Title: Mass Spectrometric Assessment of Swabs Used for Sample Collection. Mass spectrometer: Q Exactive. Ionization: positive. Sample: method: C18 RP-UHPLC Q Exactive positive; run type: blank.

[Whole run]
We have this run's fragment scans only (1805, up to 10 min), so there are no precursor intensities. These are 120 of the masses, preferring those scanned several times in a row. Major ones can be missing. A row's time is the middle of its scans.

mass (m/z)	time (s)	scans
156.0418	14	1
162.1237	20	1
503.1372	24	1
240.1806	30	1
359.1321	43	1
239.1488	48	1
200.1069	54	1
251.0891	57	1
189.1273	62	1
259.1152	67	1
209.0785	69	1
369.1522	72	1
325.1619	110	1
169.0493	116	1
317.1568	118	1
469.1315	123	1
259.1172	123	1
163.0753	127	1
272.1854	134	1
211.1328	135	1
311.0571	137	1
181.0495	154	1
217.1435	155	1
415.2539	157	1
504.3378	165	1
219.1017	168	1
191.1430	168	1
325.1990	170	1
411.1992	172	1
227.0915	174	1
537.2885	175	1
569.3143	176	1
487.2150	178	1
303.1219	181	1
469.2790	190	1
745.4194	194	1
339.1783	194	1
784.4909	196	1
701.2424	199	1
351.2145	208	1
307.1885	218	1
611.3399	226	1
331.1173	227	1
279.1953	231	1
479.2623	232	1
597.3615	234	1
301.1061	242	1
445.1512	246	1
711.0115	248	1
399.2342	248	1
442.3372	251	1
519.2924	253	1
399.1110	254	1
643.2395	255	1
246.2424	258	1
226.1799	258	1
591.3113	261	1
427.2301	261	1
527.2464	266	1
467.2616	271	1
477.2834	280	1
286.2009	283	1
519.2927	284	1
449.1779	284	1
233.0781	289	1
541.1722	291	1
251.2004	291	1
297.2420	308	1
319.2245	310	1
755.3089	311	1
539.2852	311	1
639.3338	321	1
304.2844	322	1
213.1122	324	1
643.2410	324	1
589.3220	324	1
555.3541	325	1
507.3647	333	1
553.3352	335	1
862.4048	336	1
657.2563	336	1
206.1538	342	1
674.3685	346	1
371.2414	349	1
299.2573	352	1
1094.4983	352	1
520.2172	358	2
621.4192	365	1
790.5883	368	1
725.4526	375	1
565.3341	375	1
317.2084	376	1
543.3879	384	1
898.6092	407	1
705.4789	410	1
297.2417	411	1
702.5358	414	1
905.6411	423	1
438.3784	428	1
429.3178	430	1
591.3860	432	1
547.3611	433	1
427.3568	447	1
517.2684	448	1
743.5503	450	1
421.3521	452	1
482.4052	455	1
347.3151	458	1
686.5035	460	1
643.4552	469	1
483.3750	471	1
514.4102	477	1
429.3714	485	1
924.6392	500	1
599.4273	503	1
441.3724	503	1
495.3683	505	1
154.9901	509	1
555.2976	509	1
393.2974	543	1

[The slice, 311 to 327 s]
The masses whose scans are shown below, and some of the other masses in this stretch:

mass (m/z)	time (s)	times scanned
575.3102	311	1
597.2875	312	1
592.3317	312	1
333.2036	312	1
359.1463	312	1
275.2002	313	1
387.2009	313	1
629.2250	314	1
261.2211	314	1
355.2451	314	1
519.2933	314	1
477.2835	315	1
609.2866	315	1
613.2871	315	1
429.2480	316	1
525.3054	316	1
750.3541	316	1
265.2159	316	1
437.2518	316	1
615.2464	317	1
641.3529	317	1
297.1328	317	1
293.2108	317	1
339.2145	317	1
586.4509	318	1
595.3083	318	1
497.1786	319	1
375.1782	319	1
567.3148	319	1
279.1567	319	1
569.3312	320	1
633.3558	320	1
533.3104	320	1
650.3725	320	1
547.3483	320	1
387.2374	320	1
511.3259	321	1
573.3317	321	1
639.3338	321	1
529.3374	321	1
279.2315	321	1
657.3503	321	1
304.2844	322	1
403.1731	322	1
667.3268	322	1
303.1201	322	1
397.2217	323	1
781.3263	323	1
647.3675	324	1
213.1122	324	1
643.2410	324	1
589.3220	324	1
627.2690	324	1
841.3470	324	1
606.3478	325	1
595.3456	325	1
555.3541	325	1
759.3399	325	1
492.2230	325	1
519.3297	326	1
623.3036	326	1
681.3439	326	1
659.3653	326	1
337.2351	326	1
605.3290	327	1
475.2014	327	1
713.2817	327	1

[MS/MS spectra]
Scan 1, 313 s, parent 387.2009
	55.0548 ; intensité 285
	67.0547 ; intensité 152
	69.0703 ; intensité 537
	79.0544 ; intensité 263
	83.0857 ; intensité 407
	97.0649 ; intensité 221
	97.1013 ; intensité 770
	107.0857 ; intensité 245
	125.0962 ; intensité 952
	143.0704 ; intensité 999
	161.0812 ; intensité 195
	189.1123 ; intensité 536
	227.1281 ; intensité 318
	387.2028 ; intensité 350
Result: Composition C19H31O8+; not identified further.
Assigned peaks:
- 55.0548 = C4H7+
- 67.0547 = C5H7+
- 69.0703 = C5H9+
- 79.0544 = C6H7+
- 83.0857 = C6H11+
- 97.0649 = C6H9O+
- 97.1013 = C7H13+
- 107.0857 = C8H11+
- 143.0704 = C7H11O3+
- 161.0812 = C7H13O4+
- 189.1123 = C9H17O4+ loss of C10H14O4
- 227.1281 = C12H19O4+ loss of C7H12O4
- 387.2028 = C19H31O8+ precursor

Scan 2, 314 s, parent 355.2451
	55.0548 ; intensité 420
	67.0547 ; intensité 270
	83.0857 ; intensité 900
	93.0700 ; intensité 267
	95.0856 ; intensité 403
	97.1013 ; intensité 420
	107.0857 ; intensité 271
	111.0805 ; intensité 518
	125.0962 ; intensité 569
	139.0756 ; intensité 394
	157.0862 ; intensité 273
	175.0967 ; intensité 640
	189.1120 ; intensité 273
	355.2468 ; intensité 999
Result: Composition C20H35O5+; not identified further.
Assigned peaks:
- 55.0548 = C4H7+
- 67.0547 = C5H7+
- 83.0857 = C6H11+
- 93.0700 = C7H9+
- 95.0856 = C7H11+
- 97.1013 = C7H13+
- 107.0857 = C8H11+
- 111.0805 = C7H11O+
- 139.0756 = C8H11O2+
- 157.0862 = C8H13O3+ loss of C12H22O2
- 175.0967 = C8H15O4+ loss of C12H20O
- 189.1120 = C9H17O4+ loss of C11H18O
- 355.2468 = C20H35O5+ precursor

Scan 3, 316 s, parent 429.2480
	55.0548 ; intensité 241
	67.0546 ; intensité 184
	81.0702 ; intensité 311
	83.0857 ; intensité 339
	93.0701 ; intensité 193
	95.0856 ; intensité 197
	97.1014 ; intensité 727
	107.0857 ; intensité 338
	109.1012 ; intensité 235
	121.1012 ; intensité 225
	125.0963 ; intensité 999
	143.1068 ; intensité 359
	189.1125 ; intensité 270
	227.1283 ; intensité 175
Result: Likely formula C22H36O8 ([M+H]+, ion C22H37O8+).
Assigned peaks:
- 55.0548 = C4H7+
- 67.0546 = C5H7+
- 81.0702 = C6H9+
- 83.0857 = C6H11+
- 93.0701 = C7H9+
- 95.0856 = C7H11+
- 97.1014 = C7H13+
- 107.0857 = C8H11+
- 109.1012 = C8H13+
- 121.1012 = C9H13+
- 143.1068 = C8H15O2+
- 189.1125 = C9H17O4+
- 227.1283 = C12H19O4+

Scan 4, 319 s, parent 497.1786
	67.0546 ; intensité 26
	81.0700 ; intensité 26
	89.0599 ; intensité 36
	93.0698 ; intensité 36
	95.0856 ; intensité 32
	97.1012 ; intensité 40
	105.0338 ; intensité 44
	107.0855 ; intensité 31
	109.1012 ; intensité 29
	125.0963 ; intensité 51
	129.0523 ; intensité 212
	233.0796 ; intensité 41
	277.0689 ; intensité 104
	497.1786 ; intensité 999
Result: Likely formula C25H30O9 ([M+Na]+, ion C25H30NaO9+).
Assigned peaks:
- 67.0546 = C5H7+
- 81.0700 = C6H9+
- 89.0599 = C4H9O2+
- 93.0698 = C7H9+
- 95.0856 = C7H11+
- 97.1012 = C7H13+
- 105.0338 = C7H5O+
- 107.0855 = C8H11+
- 109.1012 = C8H13+
- 129.0523 = C4H10NaO3+
- 233.0796 = C11H14NaO4+
- 277.0689 = C12H14NaO6+
- 497.1786 = C25H30NaO9+ precursor

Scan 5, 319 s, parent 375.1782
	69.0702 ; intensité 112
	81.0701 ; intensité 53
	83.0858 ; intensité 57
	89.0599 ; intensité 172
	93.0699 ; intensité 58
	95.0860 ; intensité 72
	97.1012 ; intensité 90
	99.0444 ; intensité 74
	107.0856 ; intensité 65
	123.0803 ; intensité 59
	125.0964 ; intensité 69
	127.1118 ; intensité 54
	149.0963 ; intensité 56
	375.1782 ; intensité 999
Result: Low-mass fragments fit 149.0963 C10H13O+, 127.1118 C8H15O+, 107.0856 C8H11+, 99.0444 C5H7O2+, 97.1012 C7H13+, 95.0860 C7H11+, 93.0699 C7H9+, 89.0599 C4H9O2+, 83.0858 C6H11+, 81.0701 C6H9+, 69.0702 C5H9+. Possible markers: 89.0599 (polyethylene glycol unit). Ranked ion formulas (unconfirmed): C21H27O6+, score 0.35.

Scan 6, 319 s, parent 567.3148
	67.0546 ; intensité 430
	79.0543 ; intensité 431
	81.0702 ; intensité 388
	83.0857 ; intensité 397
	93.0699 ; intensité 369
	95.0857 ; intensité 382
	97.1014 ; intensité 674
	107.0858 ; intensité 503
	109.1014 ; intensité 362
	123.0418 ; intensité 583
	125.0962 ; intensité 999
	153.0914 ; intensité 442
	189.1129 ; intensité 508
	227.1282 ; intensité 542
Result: Low-mass fragments fit 109.1014 C8H13+, 107.0858 C8H11+, 97.1014 C7H13+, 95.0857 C7H11+, 93.0699 C7H9+, 83.0857 C6H11+, 81.0702 C6H9+, 79.0543 C6H7+, 67.0546 C5H7+.

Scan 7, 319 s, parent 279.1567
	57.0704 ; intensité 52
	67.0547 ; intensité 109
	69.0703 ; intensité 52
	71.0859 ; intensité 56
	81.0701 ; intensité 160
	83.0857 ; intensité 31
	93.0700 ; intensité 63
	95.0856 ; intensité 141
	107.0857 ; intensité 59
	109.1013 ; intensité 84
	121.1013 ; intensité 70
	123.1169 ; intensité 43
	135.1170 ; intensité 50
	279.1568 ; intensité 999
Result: Tentative composition C14H24NaO4+.
Assigned peaks:
- 57.0704 = C4H9+
- 67.0547 = C5H7+
- 69.0703 = C5H9+
- 71.0859 = C5H11+
- 81.0701 = C6H9+ loss of C8H15NaO4
- 83.0857 = C6H11+ loss of C8H13NaO4
- 93.0700 = C7H9+ loss of C7H15NaO4
- 95.0856 = C7H11+ loss of C7H13NaO4
- 107.0857 = C8H11+ loss of C6H13NaO4
- 109.1013 = C8H13+ loss of C6H11NaO4
- 121.1013 = C9H13+ loss of C5H11NaO4
- 123.1169 = C9H15+ loss of C5H9NaO4
- 135.1170 = C10H15+ loss of C4H9NaO4
- 279.1568 = C14H24NaO4+ precursor

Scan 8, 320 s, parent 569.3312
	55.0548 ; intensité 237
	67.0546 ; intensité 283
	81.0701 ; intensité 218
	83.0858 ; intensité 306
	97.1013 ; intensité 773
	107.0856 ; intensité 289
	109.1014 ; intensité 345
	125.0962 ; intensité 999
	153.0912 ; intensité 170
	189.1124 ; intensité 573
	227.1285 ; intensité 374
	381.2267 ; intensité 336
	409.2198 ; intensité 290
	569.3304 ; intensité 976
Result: Tentative composition C28H50NaO10+.
Assigned peaks:
- 55.0548 = C4H7+
- 67.0546 = C5H7+
- 81.0701 = C6H9+
- 83.0858 = C6H11+
- 97.1013 = C7H13+
- 107.0856 = C8H11+
- 109.1014 = C8H13+
- 153.0912 = C9H13O2+
- 189.1124 = C9H17O4+
- 227.1285 = C12H19O4+
- 409.2198 = C20H34NaO7+ loss of C8H16O3
- 569.3304 = C28H50NaO10+ precursor

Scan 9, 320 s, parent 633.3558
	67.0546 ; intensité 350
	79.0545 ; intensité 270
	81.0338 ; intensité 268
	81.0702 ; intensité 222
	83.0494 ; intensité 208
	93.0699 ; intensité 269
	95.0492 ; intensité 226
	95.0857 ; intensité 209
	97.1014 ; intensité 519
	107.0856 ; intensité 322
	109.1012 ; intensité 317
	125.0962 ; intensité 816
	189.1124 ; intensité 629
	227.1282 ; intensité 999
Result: Low-mass fragments fit 109.1012 C8H13+, 107.0856 C8H11+, 97.1014 C7H13+, 95.0857 C7H11+, 95.0492 C6H7O+, 93.0699 C7H9+, 83.0494 C5H7O+, 81.0702 C6H9+, 81.0338 C5H5O+, 79.0545 C6H7+, 67.0546 C5H7+. Ranked ion formulas (unconfirmed): C42H49O5+, score 0.46.

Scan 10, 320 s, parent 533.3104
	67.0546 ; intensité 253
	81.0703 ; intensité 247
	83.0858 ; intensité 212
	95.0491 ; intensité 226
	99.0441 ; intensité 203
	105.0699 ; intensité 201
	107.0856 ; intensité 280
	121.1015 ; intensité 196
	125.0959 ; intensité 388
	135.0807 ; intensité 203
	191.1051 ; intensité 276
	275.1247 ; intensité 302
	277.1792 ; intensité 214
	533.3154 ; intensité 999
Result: Low-mass fragments fit 135.0807 C9H11O+, 121.1015 C9H13+, 107.0856 C8H11+, 105.0699 C8H9+, 99.0441 C5H7O2+, 95.0491 C6H7O+, 83.0858 C6H11+, 81.0703 C6H9+, 67.0546 C5H7+.

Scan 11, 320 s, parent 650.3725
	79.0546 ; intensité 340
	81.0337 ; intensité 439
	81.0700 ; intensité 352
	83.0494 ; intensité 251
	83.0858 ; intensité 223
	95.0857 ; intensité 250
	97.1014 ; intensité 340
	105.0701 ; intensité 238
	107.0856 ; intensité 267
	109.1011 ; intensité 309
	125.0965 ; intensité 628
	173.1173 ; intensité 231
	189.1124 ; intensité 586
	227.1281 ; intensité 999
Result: Tentative composition C31H56NO13+.
Assigned peaks:
- 79.0546 = C6H7+
- 81.0337 = C5H5O+
- 81.0700 = C6H9+
- 83.0494 = C5H7O+
- 83.0858 = C6H11+
- 95.0857 = C7H11+
- 97.1014 = C7H13+
- 105.0701 = C8H9+
- 107.0856 = C8H11+
- 109.1011 = C8H13+
- 173.1173 = C9H17O3+
- 189.1124 = C9H17O4+
- 227.1281 = C12H19O4+

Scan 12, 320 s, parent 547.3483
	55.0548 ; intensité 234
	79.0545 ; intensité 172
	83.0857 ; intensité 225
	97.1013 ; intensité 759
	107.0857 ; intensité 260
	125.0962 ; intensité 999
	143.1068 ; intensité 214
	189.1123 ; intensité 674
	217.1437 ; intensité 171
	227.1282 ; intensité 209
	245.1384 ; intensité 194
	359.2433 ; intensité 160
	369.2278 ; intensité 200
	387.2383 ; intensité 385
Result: Likely formula C28H50O10 ([M+H]+, ion C28H51O10+).
Assigned peaks:
- 55.0548 = C4H7+
- 79.0545 = C6H7+
- 83.0857 = C6H11+
- 97.1013 = C7H13+
- 107.0857 = C8H11+
- 143.1068 = C8H15O2+
- 189.1123 = C9H17O4+
- 217.1437 = C11H21O4+
- 227.1282 = C12H19O4+
- 245.1384 = C12H21O5+
- 359.2433 = C19H35O6+ loss of C9H16O4
- 369.2278 = C20H33O6+ loss of C8H18O4
- 387.2383 = C20H35O7+ loss of C8H16O3

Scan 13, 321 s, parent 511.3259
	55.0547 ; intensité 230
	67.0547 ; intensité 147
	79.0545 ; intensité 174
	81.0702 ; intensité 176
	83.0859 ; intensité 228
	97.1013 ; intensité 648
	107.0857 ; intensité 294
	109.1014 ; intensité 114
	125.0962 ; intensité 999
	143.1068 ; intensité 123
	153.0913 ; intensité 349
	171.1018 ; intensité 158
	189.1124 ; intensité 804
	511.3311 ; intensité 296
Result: Appears at about the same time as scan 12, and the two masses fit one molecule, C28H50O10, as [M+H]+ there and [M+H-2H2O]+ here. That would make the ion C28H47O8+.
Assigned peaks:
- 55.0547 = C4H7+
- 67.0547 = C5H7+
- 79.0545 = C6H7+
- 81.0702 = C6H9+
- 83.0859 = C6H11+
- 97.1013 = C7H13+
- 107.0857 = C8H11+
- 109.1014 = C8H13+
- 143.1068 = C8H15O2+
- 153.0913 = C9H13O2+
- 171.1018 = C9H15O3+
- 189.1124 = C9H17O4+
- 511.3311 = C28H47O8+ precursor

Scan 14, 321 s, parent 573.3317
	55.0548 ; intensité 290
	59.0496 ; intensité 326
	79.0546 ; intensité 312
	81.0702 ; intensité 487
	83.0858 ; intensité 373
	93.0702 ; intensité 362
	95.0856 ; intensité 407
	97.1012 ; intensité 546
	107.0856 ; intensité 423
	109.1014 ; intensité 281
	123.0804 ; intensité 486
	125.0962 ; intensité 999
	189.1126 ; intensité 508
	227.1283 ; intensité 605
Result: Low-mass fragments fit 109.1014 C8H13+, 107.0856 C8H11+, 97.1012 C7H13+, 95.0856 C7H11+, 93.0702 C7H9+, 83.0858 C6H11+, 81.0702 C6H9+, 79.0546 C6H7+, 59.0496 C3H7O+, 55.0548 C4H7+. Ranked ion formulas (unconfirmed): C35H45N2O5+, score 0.17; C33H50O6P+, score 0.11.

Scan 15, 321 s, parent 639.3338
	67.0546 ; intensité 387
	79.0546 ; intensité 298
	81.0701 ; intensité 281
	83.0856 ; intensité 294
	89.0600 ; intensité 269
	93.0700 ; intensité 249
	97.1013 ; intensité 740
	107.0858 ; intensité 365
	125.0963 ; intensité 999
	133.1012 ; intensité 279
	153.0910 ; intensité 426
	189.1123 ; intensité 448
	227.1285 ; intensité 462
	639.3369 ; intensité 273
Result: Low-mass fragments fit 133.1012 C10H13+, 107.0858 C8H11+, 97.1013 C7H13+, 93.0700 C7H9+, 89.0600 C4H9O2+, 83.0856 C6H11+, 81.0701 C6H9+, 79.0546 C6H7+, 67.0546 C5H7+. Possible markers: 89.0600 (polyethylene glycol unit). Ranked ion formulas (unconfirmed): C33H51O12+, score 0.13.

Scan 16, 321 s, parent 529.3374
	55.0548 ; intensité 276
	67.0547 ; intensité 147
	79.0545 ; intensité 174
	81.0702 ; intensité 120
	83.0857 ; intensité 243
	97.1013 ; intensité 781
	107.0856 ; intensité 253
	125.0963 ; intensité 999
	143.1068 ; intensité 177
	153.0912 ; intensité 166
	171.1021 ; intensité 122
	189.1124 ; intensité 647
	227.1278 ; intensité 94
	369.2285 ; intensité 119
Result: Elutes with scan 12, and together they fit one molecule, C28H50O10, as [M+H]+ there and [M+H-H2O]+ here. That would make the ion C28H49O9+.
Assigned peaks:
- 55.0548 = C4H7+
- 67.0547 = C5H7+
- 79.0545 = C6H7+
- 81.0702 = C6H9+
- 83.0857 = C6H11+
- 97.1013 = C7H13+
- 107.0856 = C8H11+
- 143.1068 = C8H15O2+
- 153.0912 = C9H13O2+
- 171.1021 = C9H15O3+
- 189.1124 = C9H17O4+
- 227.1278 = C12H19O4+
- 369.2285 = C20H33O6+ loss of C8H16O3

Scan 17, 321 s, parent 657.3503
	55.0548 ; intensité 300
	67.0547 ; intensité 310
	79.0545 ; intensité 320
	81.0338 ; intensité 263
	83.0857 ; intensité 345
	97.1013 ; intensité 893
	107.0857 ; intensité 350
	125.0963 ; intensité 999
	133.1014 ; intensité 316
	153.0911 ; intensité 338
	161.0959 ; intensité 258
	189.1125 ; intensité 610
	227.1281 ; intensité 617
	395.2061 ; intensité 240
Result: Low-mass fragments fit 133.1014 C10H13+, 107.0857 C8H11+, 97.1013 C7H13+, 83.0857 C6H11+, 81.0338 C5H5O+, 79.0545 C6H7+, 67.0547 C5H7+, 55.0548 C4H7+. Ranked ion formulas (unconfirmed): C33H53O13+, score 0.13.

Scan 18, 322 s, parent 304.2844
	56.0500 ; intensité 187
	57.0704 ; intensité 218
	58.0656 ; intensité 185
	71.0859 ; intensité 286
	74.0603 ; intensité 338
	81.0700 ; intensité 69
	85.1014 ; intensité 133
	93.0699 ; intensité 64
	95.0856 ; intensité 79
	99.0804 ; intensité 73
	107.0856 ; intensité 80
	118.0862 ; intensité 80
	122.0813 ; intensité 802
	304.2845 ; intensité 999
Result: [M+H]+ of C17H37NO3; a weak lead is N,N-bis(2-hydroxyethyl)tridecan-1-amine oxide, CCCCCCCCCCCCC[N+]([O-])(CCO)CCO or something close to it.
Assigned peaks:
- 56.0500 = C3H6N+
- 57.0704 = C4H9+
- 58.0656 = C3H8N+
- 71.0859 = C5H11+
- 74.0603 = C3H8NO+
- 81.0700 = C6H9+
- 85.1014 = C6H13+
- 93.0699 = C7H9+
- 95.0856 = C7H11+
- 99.0804 = C6H11O+
- 107.0856 = C8H11+
- 118.0862 = C5H12NO2+ loss of C12H26O
- 122.0813 = C4H12NO3+ loss of C13H26
- 304.2845 = C17H38NO3+ precursor

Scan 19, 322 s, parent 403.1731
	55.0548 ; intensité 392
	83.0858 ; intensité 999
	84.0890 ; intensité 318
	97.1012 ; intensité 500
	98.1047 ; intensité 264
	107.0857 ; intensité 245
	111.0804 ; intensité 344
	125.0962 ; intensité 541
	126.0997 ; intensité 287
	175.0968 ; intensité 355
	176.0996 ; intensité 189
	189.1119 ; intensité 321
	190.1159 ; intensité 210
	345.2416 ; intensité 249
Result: Likely formula C20H28O7 ([M+Na]+, ion C20H28NaO7+). This scan alone may not settle the call.
Assigned peaks:
- 55.0548 = C4H7+
- 83.0858 = C6H11+
- 97.1012 = C7H13+
- 107.0857 = C8H11+
- 111.0804 = C7H11O+
- 175.0968 = C8H15O4+
- 189.1119 = C9H17O4+

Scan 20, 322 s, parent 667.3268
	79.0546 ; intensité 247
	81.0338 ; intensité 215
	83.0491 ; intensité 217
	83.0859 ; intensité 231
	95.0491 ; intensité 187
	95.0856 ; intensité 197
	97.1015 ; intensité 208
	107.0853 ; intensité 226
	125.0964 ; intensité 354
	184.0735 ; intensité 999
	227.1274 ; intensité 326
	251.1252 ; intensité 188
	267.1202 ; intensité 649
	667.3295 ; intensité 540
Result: Low-mass fragments fit 107.0853 C8H11+, 97.1015 C7H13+, 95.0856 C7H11+, 95.0491 C6H7O+, 83.0859 C6H11+, 83.0491 C5H7O+, 81.0338 C5H5O+, 79.0546 C6H7+.

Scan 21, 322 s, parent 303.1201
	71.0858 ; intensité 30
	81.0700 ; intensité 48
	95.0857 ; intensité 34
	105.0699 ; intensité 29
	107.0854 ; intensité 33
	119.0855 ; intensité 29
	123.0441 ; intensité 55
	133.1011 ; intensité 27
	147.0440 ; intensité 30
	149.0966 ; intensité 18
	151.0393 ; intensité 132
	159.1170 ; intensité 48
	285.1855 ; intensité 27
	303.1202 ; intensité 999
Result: Tentative composition C15H20NaO5+.
Assigned peaks:
- 71.0858 = C5H11+
- 81.0700 = C6H9+
- 95.0857 = C7H11+
- 105.0699 = C8H9+ loss of C7H11NaO5
- 107.0854 = C8H11+ loss of C7H9NaO5
- 119.0855 = C9H11+ loss of C6H9NaO5
- 123.0441 = C7H7O2+ loss of C8H13NaO3
- 133.1011 = C10H13+ loss of C5H7NaO5
- 147.0440 = C9H7O2+ loss of C6H13NaO3
- 149.0966 = C10H13O+ loss of C5H7NaO4
- 151.0393 = C8H7O3+ loss of C7H13NaO2
- 159.1170 = C12H15+ loss of C3H5NaO5
- 303.1202 = C15H20NaO5+ precursor

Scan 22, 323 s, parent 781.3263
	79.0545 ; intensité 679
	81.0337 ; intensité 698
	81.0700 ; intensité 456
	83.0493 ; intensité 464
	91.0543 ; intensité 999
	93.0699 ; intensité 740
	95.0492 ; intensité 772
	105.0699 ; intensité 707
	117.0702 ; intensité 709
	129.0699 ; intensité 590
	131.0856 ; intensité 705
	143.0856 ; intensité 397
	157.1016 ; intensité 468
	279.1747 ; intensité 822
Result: Tentative composition C36H54NaO17+. This ion alone may not settle the call.
Assigned peaks:
- 79.0545 = C6H7+
- 81.0337 = C5H5O+
- 81.0700 = C6H9+
- 83.0493 = C5H7O+
- 91.0543 = C7H7+
- 93.0699 = C7H9+
- 95.0492 = C6H7O+
- 105.0699 = C8H9+
- 117.0702 = C9H9+
- 129.0699 = C10H9+
- 131.0856 = C10H11+
- 143.0856 = C11H11+
- 157.1016 = C12H13+
- 279.1747 = C20H23O+

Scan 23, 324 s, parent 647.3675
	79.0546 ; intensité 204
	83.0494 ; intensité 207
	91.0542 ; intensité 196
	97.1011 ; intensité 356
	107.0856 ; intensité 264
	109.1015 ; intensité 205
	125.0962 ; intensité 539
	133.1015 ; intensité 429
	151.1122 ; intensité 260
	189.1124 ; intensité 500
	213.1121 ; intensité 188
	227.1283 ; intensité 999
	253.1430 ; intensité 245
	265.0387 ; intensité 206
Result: Tentative composition C32H55O13+.
Assigned peaks:
- 79.0546 = C6H7+
- 83.0494 = C5H7O+
- 91.0542 = C7H7+
- 97.1011 = C7H13+
- 107.0856 = C8H11+
- 109.1015 = C8H13+
- 133.1015 = C10H13+
- 151.1122 = C10H15O+
- 189.1124 = C9H17O4+
- 213.1121 = C11H17O4+
- 227.1283 = C12H19O4+
- 253.1430 = C14H21O4+

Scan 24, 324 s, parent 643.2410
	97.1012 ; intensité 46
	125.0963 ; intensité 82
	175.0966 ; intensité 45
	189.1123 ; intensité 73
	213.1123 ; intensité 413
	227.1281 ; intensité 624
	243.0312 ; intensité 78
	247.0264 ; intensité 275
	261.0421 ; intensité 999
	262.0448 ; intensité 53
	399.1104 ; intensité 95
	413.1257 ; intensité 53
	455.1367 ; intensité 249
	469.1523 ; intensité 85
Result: Ranked ion formulas (unconfirmed): C30H43O13S+, score 0.72. If right, neutral C30H42O13S, [M+H]+. Under C30H43O13S+: fragment formulas: 469.1523 C22H29O9S+, 455.1367 C21H27O9S+, 413.1257 C19H25O8S+, 399.1104 C18H23O8S+, 261.0421 C10H13O6S+, 247.0264 C9H11O6S+, 243.0312 C10H11O5S+, 227.1281 C12H19O4+, 213.1123 C11H17O4+, 189.1123 C9H17O4+, 175.0966 C8H15O4+, 97.1012 C7H13+.

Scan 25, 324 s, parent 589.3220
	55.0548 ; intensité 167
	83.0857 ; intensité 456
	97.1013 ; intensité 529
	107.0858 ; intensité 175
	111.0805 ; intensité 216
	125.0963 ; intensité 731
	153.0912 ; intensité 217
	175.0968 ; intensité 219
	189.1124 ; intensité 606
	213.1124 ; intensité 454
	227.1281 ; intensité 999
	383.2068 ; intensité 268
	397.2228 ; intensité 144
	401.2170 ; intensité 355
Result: Tentative composition C29H49O12+.
Assigned peaks:
- 55.0548 = C4H7+
- 83.0857 = C6H11+
- 97.1013 = C7H13+
- 107.0858 = C8H11+
- 111.0805 = C7H11O+
- 153.0912 = C9H13O2+
- 175.0968 = C8H15O4+
- 189.1124 = C9H17O4+
- 213.1124 = C11H17O4+
- 227.1281 = C12H19O4+
- 383.2068 = C20H31O7+
- 397.2228 = C21H33O7+ loss of C8H16O5
- 401.2170 = C20H33O8+ loss of C9H16O4

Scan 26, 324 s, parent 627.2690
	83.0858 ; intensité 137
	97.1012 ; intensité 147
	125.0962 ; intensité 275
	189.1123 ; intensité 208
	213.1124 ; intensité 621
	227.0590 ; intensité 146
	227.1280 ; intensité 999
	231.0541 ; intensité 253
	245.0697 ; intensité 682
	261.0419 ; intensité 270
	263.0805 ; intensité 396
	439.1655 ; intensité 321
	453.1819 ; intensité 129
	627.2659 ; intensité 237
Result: Composition C36H39N2O8+; not identified further. This scan alone may not settle the call.
Assigned peaks:
- 83.0858 = C6H11+
- 97.1012 = C7H13+
- 189.1123 = C9H17O4+
- 213.1124 = C11H17O4+
- 227.0590 = C13H9NO3+•
- 227.1280 = C12H19O4+
- 263.0805 = C16H11N2O2+
- 439.1655 = C27H23N2O4+ loss of C9H16O4
- 453.1819 = C28H25N2O4+ loss of C8H14O4
- 627.2659 = C36H39N2O8+ precursor

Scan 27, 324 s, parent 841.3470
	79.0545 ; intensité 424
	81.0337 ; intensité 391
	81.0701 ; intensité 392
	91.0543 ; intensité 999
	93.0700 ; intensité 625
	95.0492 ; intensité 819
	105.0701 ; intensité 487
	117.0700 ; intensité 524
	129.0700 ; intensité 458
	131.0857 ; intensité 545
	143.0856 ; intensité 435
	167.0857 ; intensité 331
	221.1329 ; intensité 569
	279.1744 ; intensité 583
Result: Low-mass fragments fit 143.0856 C11H11+, 131.0857 C10H11+, 129.0700 C10H9+, 117.0700 C9H9+, 105.0701 C8H9+, 95.0492 C6H7O+, 93.0700 C7H9+, 91.0543 C7H7+, 81.0701 C6H9+, 81.0337 C5H5O+, 79.0545 C6H7+. Possible markers: 91.0543 (benzyl or tropylium).

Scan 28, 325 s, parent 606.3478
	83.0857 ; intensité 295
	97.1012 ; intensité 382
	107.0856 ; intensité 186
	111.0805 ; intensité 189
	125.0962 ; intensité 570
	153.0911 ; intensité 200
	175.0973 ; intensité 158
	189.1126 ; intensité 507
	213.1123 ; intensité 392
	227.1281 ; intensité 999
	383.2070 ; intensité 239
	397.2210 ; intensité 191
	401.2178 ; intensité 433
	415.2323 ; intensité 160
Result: Tentative composition C29H52NO12+.
Assigned peaks:
- 83.0857 = C6H11+
- 97.1012 = C7H13+
- 107.0856 = C8H11+
- 111.0805 = C7H11O+
- 153.0911 = C9H13O2+
- 175.0973 = C8H15O4+
- 189.1126 = C9H17O4+
- 213.1123 = C11H17O4+
- 227.1281 = C12H19O4+
- 383.2070 = C20H31O7+
- 397.2210 = C21H33O7+
- 401.2178 = C20H33O8+
- 415.2323 = C21H35O8+ loss of C8H17NO4

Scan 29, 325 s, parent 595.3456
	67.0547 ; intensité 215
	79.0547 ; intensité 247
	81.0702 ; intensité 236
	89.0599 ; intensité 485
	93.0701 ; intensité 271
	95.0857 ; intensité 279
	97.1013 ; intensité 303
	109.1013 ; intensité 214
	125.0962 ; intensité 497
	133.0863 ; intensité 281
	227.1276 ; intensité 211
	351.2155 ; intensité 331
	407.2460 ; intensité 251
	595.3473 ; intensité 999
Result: Tentative composition C32H51O10+. This scan alone may not settle the call.
Assigned peaks:
- 67.0547 = C5H7+
- 79.0547 = C6H7+
- 81.0702 = C6H9+
- 89.0599 = C4H9O2+
- 93.0701 = C7H9+
- 95.0857 = C7H11+
- 97.1013 = C7H13+
- 109.1013 = C8H13+
- 133.0863 = C6H13O3+
- 227.1276 = C12H19O4+
- 351.2155 = C20H31O5+
- 595.3473 = C32H51O10+ precursor

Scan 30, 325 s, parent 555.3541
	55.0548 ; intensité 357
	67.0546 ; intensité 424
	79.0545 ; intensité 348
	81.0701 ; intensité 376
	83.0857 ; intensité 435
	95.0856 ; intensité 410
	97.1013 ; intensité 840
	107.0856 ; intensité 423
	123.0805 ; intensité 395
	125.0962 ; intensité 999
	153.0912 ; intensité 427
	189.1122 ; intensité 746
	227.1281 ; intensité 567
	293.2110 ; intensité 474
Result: Tentative composition C30H51O9+.
Assigned peaks:
- 55.0548 = C4H7+
- 67.0546 = C5H7+
- 79.0545 = C6H7+
- 81.0701 = C6H9+
- 83.0857 = C6H11+
- 95.0856 = C7H11+
- 97.1013 = C7H13+
- 107.0856 = C8H11+
- 153.0912 = C9H13O2+
- 189.1122 = C9H17O4+
- 227.1281 = C12H19O4+
- 293.2110 = C18H29O3+

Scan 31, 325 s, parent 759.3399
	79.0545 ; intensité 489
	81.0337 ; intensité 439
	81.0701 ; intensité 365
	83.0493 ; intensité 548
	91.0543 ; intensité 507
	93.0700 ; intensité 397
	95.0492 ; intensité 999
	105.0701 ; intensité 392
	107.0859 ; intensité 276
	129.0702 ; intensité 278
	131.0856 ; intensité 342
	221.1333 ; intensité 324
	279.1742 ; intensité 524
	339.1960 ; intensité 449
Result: Ranked ion formulas (unconfirmed): C31H55N2O19+, score 0.73; C36H55O17+, score 0.20. Under C31H55N2O19+: fragment formulas: 339.1960 C22H27O3+, 279.1742 C20H23O+, 221.1333 C17H17+, 131.0856 C10H11+, 129.0702 C10H9+, 107.0859 C8H11+, 105.0701 C8H9+, 95.0492 C6H7O+, 93.0700 C7H9+, 91.0543 C7H7+, 83.0493 C5H7O+, 81.0701 C6H9+, 81.0337 C5H5O+, 79.0545 C6H7+.

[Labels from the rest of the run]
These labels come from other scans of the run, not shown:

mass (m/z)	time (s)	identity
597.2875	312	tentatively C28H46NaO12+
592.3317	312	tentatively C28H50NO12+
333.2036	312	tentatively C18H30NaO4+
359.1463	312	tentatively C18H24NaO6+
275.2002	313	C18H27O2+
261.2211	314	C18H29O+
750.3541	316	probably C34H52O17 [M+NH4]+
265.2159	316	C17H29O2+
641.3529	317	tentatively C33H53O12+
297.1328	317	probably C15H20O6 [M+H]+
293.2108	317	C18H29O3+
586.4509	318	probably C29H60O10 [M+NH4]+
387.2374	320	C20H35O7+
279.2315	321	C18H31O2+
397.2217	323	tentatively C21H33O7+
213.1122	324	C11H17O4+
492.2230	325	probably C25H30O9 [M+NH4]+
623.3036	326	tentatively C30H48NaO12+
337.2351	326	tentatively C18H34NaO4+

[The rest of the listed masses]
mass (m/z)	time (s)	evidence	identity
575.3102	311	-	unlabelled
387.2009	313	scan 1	C19H31O8+
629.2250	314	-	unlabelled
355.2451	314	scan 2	C20H35O5+
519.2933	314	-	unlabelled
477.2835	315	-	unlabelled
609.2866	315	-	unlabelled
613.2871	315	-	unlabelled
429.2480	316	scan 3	probably C22H36O8 [M+H]+
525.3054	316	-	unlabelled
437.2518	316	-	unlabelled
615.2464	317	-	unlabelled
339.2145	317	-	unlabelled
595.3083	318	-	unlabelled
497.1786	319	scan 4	probably C25H30O9 [M+Na]+
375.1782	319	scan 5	unlabelled
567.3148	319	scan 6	unlabelled
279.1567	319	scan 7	tentatively C14H24NaO4+
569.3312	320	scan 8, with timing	probably [M+Na]+ of the molecule that gives 547.3483 (C28H50O10)
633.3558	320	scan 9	unlabelled
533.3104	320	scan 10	unlabelled
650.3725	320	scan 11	tentatively C31H56NO13+
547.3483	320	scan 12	probably C28H50O10 [M+H]+
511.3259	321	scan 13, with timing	probably [M+H-2H2O]+ of the molecule that gives 547.3483 (C28H50O10)
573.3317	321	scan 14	unlabelled
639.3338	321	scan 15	unlabelled
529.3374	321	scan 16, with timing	probably [M+H-H2O]+ of the molecule that gives 547.3483 (C28H50O10)
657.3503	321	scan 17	unlabelled
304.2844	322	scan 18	tentatively N,N-bis(2-hydroxyethyl)tridecan-1-amine oxide or an isomer, C17H37NO3 [M+H]+, usually a lab contaminant
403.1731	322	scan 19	probably C20H28O7 [M+Na]+
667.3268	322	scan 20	unlabelled
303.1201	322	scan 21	tentatively C15H20NaO5+
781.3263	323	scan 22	tentatively C36H54NaO17+
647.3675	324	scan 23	tentatively C32H55O13+
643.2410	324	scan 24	unlabelled
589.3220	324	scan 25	tentatively C29H49O12+
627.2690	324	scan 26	probably C36H39N2O8+
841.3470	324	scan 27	unlabelled
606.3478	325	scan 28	tentatively C29H52NO12+
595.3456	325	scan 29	tentatively C32H51O10+
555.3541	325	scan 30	tentatively C30H51O9+
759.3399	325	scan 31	unlabelled
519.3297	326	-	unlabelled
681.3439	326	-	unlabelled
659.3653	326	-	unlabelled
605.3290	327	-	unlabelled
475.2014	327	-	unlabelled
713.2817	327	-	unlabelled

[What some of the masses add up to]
- At 320 s, 4 masses probably come from one molecule, C28H50O10: 547.3483 [M+H]+, 569.3312 [M+Na]+, 529.3374 [M+H-H2O]+ and 511.3259 [M+H-2H2O]+.